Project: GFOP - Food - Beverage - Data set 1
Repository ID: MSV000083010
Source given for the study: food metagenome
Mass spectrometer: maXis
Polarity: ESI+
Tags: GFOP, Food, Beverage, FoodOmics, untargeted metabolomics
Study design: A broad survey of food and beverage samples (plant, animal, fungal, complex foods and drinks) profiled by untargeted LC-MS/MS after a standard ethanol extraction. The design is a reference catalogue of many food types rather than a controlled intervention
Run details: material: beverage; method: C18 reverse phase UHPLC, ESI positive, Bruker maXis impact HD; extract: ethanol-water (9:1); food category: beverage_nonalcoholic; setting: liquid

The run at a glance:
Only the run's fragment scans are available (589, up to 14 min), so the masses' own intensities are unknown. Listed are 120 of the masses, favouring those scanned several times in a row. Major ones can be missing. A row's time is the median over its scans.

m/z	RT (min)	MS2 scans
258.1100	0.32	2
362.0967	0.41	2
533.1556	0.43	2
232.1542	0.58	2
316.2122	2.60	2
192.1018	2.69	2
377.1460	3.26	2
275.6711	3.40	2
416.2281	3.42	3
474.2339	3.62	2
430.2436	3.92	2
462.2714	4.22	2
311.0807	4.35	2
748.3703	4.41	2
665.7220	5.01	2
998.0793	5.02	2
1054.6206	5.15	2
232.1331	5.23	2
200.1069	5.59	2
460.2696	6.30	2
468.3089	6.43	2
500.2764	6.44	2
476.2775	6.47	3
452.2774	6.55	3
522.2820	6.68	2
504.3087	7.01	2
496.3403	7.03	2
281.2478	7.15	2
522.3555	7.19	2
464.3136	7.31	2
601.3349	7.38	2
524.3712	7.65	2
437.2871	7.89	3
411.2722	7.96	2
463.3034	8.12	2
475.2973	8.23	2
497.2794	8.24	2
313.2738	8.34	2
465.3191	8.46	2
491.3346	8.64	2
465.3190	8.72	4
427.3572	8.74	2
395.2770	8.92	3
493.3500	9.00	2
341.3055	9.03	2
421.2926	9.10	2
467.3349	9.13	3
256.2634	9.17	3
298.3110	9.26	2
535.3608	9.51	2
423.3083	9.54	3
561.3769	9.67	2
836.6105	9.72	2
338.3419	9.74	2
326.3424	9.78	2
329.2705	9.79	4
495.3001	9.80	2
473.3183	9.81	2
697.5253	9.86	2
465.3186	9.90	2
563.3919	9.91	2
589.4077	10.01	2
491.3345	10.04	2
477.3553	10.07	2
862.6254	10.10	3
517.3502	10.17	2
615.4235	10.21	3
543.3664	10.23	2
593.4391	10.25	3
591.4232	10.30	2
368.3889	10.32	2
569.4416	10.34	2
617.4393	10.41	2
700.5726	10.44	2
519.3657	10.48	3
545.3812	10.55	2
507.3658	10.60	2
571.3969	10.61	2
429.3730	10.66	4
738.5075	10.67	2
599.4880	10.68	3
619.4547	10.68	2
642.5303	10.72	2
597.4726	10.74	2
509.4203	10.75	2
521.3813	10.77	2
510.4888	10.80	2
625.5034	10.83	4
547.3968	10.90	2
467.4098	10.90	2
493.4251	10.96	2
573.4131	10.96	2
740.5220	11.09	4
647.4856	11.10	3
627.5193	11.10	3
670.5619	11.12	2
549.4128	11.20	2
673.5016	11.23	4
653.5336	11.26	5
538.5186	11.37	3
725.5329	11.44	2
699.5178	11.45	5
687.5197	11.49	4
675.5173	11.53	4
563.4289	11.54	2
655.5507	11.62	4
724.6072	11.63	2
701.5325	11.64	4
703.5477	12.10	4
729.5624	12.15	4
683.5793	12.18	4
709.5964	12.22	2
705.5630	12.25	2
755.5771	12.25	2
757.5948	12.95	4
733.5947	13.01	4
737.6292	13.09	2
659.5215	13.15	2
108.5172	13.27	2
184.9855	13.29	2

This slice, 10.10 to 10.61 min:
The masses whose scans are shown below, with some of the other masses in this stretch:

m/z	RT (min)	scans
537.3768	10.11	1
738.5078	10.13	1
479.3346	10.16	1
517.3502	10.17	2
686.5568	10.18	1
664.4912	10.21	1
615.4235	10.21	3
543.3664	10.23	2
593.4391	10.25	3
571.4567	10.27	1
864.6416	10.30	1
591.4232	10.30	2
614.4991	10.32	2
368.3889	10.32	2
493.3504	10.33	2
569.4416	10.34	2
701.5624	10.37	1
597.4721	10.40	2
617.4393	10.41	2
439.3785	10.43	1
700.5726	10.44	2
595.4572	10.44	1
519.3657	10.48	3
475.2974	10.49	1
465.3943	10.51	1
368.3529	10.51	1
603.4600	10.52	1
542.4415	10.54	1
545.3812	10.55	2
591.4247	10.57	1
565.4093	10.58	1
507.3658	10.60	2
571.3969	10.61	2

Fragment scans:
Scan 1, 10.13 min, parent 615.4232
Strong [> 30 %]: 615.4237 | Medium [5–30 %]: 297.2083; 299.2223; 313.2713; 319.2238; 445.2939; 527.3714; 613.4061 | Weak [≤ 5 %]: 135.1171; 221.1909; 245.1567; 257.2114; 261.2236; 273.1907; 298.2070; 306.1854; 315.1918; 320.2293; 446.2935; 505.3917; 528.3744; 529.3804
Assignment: The ion is C35H60NaO7+. This scan alone may not settle the call.

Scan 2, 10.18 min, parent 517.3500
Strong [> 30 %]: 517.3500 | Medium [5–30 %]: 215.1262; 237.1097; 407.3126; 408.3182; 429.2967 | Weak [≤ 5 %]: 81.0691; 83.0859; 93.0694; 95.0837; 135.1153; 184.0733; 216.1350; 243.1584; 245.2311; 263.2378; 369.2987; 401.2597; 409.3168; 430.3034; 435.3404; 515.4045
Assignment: By mass alone: 93.0694 C7H9+, 83.0859 C6H11+. Formula: undetermined. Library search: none.

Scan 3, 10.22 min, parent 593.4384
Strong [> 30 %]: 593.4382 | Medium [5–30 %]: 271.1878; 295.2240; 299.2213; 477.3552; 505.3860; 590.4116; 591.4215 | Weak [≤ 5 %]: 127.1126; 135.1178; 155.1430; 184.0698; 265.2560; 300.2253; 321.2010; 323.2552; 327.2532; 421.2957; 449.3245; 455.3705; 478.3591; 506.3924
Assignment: Tentative composition C33H62NaO7+.
Peaks:
- 593.4382 C33H62NaO7+ precursor
- 477.3552 C27H50NaO5+
- 455.3705 C25H52NaO5+
- 449.3245 C25H46NaO5+
- 327.2532 C19H35O4+
- 323.2552 C18H36NaO3+
- 299.2213 C17H31O4+
- 295.2240 C16H32NaO3+
- 271.1878 C13H28NaO4+
- 155.1430 C10H19O+

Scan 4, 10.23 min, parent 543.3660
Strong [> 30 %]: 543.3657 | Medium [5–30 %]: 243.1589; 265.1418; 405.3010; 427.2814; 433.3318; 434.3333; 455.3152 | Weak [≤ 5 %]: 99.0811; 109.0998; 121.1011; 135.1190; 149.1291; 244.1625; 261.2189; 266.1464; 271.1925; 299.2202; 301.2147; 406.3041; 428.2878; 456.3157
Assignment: Tentative composition C31H52NaO6+.
Peaks:
- 543.3657 C31H52NaO6+ precursor
- 455.3152 C29H43O4+
- 433.3318 C27H45O4+
- 427.2814 C25H40NaO4+
- 301.2147 C20H29O2+
- 299.2202 C17H31O4+
- 261.2189 C16H30NaO+
- 243.1589 C13H23O4+
- 121.1011 C9H13+
- 99.0811 C6H11O+

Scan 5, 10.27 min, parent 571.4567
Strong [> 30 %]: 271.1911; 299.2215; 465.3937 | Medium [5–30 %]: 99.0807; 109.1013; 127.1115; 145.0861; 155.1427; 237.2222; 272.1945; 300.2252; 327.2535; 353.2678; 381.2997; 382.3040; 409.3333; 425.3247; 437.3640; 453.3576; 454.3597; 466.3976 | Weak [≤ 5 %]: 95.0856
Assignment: Tentative composition C33H63O7+.
Peaks:
- 465.3937 C29H53O4+
- 453.3576 C27H49O5+
- 425.3247 C25H45O5+
- 381.2997 C23H41O4+
- 353.2678 C21H37O4+
- 327.2535 C19H35O4+
- 299.2215 C17H31O4+
- 155.1427 C10H19O+
- 145.0861 C7H13O3+
- 127.1115 C8H15O+
- 109.1013 C8H13+
- 99.0807 C6H11O+
- 95.0856 C7H11+

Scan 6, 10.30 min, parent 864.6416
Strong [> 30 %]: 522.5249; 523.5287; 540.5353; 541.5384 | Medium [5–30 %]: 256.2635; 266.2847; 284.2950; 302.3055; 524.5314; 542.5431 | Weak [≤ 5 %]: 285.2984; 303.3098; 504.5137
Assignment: Tentatively the lipid Hex2Cer 34:0;O2 (C46H89NO13, [M+H]+). (p = 0.63).
Peaks:
- 540.5353 C34H70NO3+
- 522.5249 C34H68NO2+
- 504.5137 C34H66NO+
- 302.3055 C18H40NO2+
- 284.2950 C18H38NO+
- 266.2847 C18H36N+
- 256.2635 C16H34NO+

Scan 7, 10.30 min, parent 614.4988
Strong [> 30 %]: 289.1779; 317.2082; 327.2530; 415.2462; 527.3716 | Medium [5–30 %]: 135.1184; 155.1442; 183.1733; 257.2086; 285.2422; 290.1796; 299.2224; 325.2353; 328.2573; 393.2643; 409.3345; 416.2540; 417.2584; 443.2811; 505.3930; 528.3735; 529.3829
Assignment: Tentative composition C35H68NO7+.

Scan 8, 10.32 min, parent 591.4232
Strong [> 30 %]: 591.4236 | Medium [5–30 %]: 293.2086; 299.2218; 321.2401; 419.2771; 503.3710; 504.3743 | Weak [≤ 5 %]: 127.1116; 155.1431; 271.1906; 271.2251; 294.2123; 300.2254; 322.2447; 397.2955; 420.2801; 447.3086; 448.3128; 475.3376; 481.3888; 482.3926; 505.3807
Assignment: Ion C33H60NaO7+, likely [M+Na]+ of C33H60O7; structure open. (p = 0.74).
Peaks:
- 591.4236 C33H60NaO7+ precursor
- 481.3888 C29H53O5+
- 475.3376 C27H48NaO5+
- 447.3086 C25H44NaO5+
- 419.2771 C23H40NaO5+
- 397.2955 C23H41O5+
- 321.2401 C18H34NaO3+
- 299.2218 C17H31O4+
- 293.2086 C16H30NaO3+
- 271.1906 C15H27O4+
- 155.1431 C10H19O+
- 127.1116 C8H15O+

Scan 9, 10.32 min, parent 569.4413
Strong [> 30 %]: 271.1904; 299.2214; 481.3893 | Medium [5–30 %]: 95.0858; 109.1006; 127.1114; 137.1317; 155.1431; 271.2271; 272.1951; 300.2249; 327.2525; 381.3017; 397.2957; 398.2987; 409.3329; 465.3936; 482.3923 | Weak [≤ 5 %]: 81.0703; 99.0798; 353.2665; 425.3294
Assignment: Elutes with scan 8, and together they fit one molecule, C33H60O7, as [M+Na]+ there and [M+H]+ here. The ion is then C33H61O7+.
Peaks:
- 481.3893 C29H53O5+ loss of C4H8O2
- 465.3936 C29H53O4+
- 327.2525 C19H35O4+
- 299.2214 C17H31O4+
- 271.2271 C16H31O3+
- 271.1904 C15H27O4+
- 155.1431 C10H19O+
- 137.1317 C10H17+
- 127.1114 C8H15O+
- 109.1006 C8H13+
- 99.0798 C6H11O+
- 95.0858 C7H11+

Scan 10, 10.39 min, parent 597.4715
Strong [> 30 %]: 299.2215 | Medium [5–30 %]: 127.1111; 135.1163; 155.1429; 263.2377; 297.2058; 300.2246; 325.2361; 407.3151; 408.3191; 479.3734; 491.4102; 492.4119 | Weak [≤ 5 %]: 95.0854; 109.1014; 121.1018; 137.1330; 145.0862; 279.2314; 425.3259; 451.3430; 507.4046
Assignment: Tentative composition C35H65O7+. (p = 0.54).
Peaks:
- 507.4046 C31H55O5+ loss of C4H10O2
- 491.4102 C31H55O4+
- 479.3734 C29H51O5+
- 407.3151 C25H43O4+
- 325.2361 C19H33O4+
- 299.2215 C17H31O4+
- 297.2058 C17H29O4+
- 155.1429 C10H19O+
- 137.1330 C10H17+
- 135.1163 C10H15+
- 127.1111 C8H15O+
- 95.0854 C7H11+

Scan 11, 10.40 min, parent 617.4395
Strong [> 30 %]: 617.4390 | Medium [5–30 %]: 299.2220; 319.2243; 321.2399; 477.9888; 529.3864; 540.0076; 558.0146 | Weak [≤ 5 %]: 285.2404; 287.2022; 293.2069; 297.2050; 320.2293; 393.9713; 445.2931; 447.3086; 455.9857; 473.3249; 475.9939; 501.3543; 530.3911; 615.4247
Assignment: Tentative composition C35H62NaO7+. Another ion of the same compound would help confirm this.

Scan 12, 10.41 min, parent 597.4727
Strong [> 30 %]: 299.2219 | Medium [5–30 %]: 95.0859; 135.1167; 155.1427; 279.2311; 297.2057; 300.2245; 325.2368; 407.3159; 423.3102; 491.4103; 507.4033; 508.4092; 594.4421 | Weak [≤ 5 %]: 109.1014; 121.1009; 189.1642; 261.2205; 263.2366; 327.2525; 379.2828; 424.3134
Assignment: Tentative composition C35H65O7+. (p = 0.54).
Peaks:
- 507.4033 C31H55O5+ loss of C4H10O2
- 491.4103 C31H55O4+
- 423.3102 C25H43O5+
- 407.3159 C25H43O4+
- 327.2525 C19H35O4+
- 325.2368 C19H33O4+
- 299.2219 C17H31O4+
- 297.2057 C17H29O4+
- 279.2311 C18H31O2+
- 261.2205 C18H29O+
- 155.1427 C10H19O+
- 135.1167 C10H15+
- 121.1009 C9H13+
- 109.1014 C8H13+
- 95.0859 C7H11+

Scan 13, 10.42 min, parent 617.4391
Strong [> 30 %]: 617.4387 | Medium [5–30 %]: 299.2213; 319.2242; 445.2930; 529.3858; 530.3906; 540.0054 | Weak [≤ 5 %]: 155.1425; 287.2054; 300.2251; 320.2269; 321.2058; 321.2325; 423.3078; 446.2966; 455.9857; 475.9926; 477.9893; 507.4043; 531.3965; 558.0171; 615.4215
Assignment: Tentative composition C35H62NaO7+. Another ion of the same compound would help confirm this. (p = 0.77).
Peaks:
- 617.4387 C35H62NaO7+ precursor
- 529.3858 C31H54NaO5+ loss of C4H8O2
- 507.4043 C31H55O5+
- 445.2930 C25H42NaO5+
- 423.3078 C23H44NaO5+
- 321.2058 C19H29O4+
- 319.2242 C18H32NaO3+
- 299.2213 C17H31O4+
- 155.1425 C10H19O+

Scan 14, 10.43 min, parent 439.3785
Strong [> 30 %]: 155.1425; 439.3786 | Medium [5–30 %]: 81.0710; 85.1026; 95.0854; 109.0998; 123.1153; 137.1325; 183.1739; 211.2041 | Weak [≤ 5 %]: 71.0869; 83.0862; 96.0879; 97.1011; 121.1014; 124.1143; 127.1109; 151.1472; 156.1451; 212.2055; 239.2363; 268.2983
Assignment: By mass alone: 155.1425 C10H19O+, 137.1325 C10H17+, 121.1014 C9H13+, 97.1011 C7H13+, 95.0854 C7H11+. Formula: undetermined. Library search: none.

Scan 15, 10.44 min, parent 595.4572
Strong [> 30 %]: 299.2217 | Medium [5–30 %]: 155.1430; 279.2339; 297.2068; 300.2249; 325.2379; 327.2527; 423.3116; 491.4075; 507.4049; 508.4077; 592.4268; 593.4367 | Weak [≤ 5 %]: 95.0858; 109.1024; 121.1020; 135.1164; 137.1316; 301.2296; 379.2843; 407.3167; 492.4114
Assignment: Tentative composition C35H63O7+. (p = 0.78). Class: Fatty Acyls.
Peaks:
- 507.4049 C31H55O5+ loss of C4H8O2
- 491.4075 C31H55O4+
- 327.2527 C19H35O4+
- 325.2379 C19H33O4+
- 299.2217 C17H31O4+
- 155.1430 C10H19O+
- 95.0858 C7H11+

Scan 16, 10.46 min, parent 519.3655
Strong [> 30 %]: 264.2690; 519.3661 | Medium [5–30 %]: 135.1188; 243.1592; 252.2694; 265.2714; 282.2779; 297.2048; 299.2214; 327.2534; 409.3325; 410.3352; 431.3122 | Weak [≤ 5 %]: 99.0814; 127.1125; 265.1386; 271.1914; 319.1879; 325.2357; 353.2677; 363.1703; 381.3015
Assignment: The ion is C29H52NaO6+.

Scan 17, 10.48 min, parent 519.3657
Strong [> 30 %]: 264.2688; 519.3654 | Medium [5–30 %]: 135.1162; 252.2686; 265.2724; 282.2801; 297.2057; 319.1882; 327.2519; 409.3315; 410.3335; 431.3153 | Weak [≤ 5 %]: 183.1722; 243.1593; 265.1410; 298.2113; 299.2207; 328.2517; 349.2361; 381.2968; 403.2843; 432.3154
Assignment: The ion is C29H52NaO6+.

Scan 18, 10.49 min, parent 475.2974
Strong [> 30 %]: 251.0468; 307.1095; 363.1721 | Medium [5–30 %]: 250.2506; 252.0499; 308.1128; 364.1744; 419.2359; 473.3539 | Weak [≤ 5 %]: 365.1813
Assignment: Ion C28H44O4P+, likely [M+H]+ of C28H43O4P; structure open. (p = 0.90). Class: Organic phosphoric acids and derivatives.
Peaks:
- 363.1721 C20H28O4P+
- 307.1095 C16H20O4P+
- 251.0468 C12H12O4P+

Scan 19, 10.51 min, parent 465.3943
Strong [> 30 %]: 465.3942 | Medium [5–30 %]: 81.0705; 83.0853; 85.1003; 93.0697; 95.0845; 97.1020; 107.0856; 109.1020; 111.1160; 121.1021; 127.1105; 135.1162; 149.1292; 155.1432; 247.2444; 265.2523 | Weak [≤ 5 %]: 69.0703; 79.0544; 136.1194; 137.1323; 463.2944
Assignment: By mass alone: 155.1432 C10H19O+, 137.1323 C10H17+, 135.1162 C10H15+, 107.0856 C8H11+, 93.0697 C7H9+, 83.0853 C6H11+, 79.0544 C6H7+, 69.0703 C5H9+. Formula: undetermined. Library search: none.

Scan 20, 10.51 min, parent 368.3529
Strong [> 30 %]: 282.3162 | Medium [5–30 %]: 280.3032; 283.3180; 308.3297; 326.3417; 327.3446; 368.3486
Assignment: The ion is C23H46NO2+.

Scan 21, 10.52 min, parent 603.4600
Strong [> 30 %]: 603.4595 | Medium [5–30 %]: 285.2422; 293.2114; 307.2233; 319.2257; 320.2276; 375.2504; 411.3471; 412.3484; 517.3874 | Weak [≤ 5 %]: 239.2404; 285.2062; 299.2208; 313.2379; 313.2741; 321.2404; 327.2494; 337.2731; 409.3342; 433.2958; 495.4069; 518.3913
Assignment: Formula: undetermined. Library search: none.

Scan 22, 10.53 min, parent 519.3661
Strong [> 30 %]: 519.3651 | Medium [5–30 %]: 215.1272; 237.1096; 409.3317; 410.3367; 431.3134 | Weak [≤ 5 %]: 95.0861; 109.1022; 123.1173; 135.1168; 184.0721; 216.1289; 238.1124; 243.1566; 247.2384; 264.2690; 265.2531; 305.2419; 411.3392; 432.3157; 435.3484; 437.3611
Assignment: Tentative composition C29H52NaO6+.
Peaks:
- 519.3651 C29H52NaO6+ precursor
- 409.3317 C25H45O4+
- 265.2531 C18H33O+
- 243.1566 C11H24NaO4+
- 237.1096 C11H18NaO4+
- 215.1272 C11H19O4+
- 135.1168 C10H15+

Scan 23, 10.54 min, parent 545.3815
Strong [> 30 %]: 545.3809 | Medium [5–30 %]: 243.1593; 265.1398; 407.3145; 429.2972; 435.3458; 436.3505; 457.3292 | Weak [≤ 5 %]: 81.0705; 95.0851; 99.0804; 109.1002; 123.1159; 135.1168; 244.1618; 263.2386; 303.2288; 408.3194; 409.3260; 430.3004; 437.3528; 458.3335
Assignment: Tentative composition C31H54NaO6+.
Peaks:
- 545.3809 C31H54NaO6+ precursor
- 435.3458 C27H47O4+
- 429.2972 C25H42NaO4+
- 407.3145 C25H43O4+
- 303.2288 C18H32NaO2+
- 265.1398 C13H22NaO4+
- 243.1593 C13H23O4+
- 135.1168 C10H15+
- 123.1159 C9H15+
- 109.1002 C8H13+
- 99.0804 C6H11O+
- 95.0851 C7H11+
- 81.0705 C6H9+

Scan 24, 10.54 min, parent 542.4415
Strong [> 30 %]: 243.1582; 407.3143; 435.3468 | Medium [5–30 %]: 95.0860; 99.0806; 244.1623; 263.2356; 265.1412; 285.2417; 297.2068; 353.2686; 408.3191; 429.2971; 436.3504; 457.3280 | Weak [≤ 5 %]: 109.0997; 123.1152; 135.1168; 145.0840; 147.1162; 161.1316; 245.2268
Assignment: Tentative composition C31H60NO6+. Some main peaks are unassigned, so the spectrum may be mixed.

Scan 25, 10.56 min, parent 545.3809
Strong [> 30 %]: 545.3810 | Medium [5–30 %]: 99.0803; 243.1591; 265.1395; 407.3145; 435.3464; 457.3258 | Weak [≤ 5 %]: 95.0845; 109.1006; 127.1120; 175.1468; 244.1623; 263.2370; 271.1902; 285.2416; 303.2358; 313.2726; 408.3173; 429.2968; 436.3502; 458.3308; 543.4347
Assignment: Tentative composition C31H54NaO6+.
Peaks:
- 545.3810 C31H54NaO6+ precursor
- 435.3464 C27H47O4+
- 429.2968 C25H42NaO4+
- 407.3145 C25H43O4+
- 313.2726 C19H37O3+
- 285.2416 C17H33O3+
- 271.1902 C15H27O4+
- 263.2370 C18H31O+
- 243.1591 C13H23O4+
- 127.1120 C8H15O+
- 109.1006 C8H13+
- 99.0803 C6H11O+
- 95.0845 C7H11+

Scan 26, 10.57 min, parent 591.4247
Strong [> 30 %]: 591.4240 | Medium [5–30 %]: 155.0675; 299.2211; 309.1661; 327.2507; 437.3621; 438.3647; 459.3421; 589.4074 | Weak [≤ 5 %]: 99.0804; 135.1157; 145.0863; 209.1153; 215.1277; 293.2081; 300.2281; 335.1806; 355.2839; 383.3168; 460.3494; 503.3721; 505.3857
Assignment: By mass alone: 99.0804 C6H11O+. Formula: undetermined. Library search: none.

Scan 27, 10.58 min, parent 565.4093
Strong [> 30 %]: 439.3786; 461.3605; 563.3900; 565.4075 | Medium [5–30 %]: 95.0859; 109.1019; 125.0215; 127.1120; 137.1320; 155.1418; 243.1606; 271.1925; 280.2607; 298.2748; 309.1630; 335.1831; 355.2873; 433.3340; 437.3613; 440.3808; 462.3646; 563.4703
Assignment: By mass alone: 137.1320 C10H17+, 127.1120 C8H15O+, 95.0859 C7H11+. Formula: undetermined. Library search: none.

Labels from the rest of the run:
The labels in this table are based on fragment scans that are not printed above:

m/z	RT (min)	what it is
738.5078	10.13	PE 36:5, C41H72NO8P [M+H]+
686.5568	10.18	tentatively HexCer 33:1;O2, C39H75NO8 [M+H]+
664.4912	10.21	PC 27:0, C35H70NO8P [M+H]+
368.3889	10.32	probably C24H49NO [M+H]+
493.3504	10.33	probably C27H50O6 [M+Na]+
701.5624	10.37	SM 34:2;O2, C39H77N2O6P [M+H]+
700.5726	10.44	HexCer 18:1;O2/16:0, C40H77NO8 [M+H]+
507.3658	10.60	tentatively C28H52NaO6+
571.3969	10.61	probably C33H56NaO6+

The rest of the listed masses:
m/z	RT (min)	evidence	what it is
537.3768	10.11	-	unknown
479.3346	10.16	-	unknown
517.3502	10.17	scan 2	unknown
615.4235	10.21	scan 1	probably C35H60NaO7+
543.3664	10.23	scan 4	tentatively C31H52NaO6+
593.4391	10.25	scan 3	tentatively C33H62NaO7+
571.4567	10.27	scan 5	tentatively C33H63O7+
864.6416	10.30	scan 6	tentatively Hex2Cer 34:0;O2, C46H89NO13 [M+H]+
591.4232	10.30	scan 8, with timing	probably [M+Na]+ of the molecule that gives 569.4416 (C33H60O7)
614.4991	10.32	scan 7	tentatively C35H68NO7+
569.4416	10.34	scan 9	probably C33H60O7 [M+H]+
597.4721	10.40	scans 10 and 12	tentatively C35H65O7+
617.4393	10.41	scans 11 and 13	tentatively C35H62NaO7+
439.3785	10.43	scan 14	unknown
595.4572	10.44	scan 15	tentatively C35H63O7+
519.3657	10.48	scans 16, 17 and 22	probably C29H52NaO6+
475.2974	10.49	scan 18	probably C28H43O4P [M+H]+
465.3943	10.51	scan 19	unknown
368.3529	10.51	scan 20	probably C23H46NO2+
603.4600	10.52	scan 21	unknown
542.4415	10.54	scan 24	tentatively C31H60NO6+ (the spectrum may be mixed)
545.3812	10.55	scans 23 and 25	tentatively C31H54NaO6+
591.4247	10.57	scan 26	unknown
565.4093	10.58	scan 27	unknown

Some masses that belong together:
- At 10.34 min, 2 masses probably come from one molecule, C33H60O7: 569.4416 [M+H]+ and 591.4232 [M+Na]+.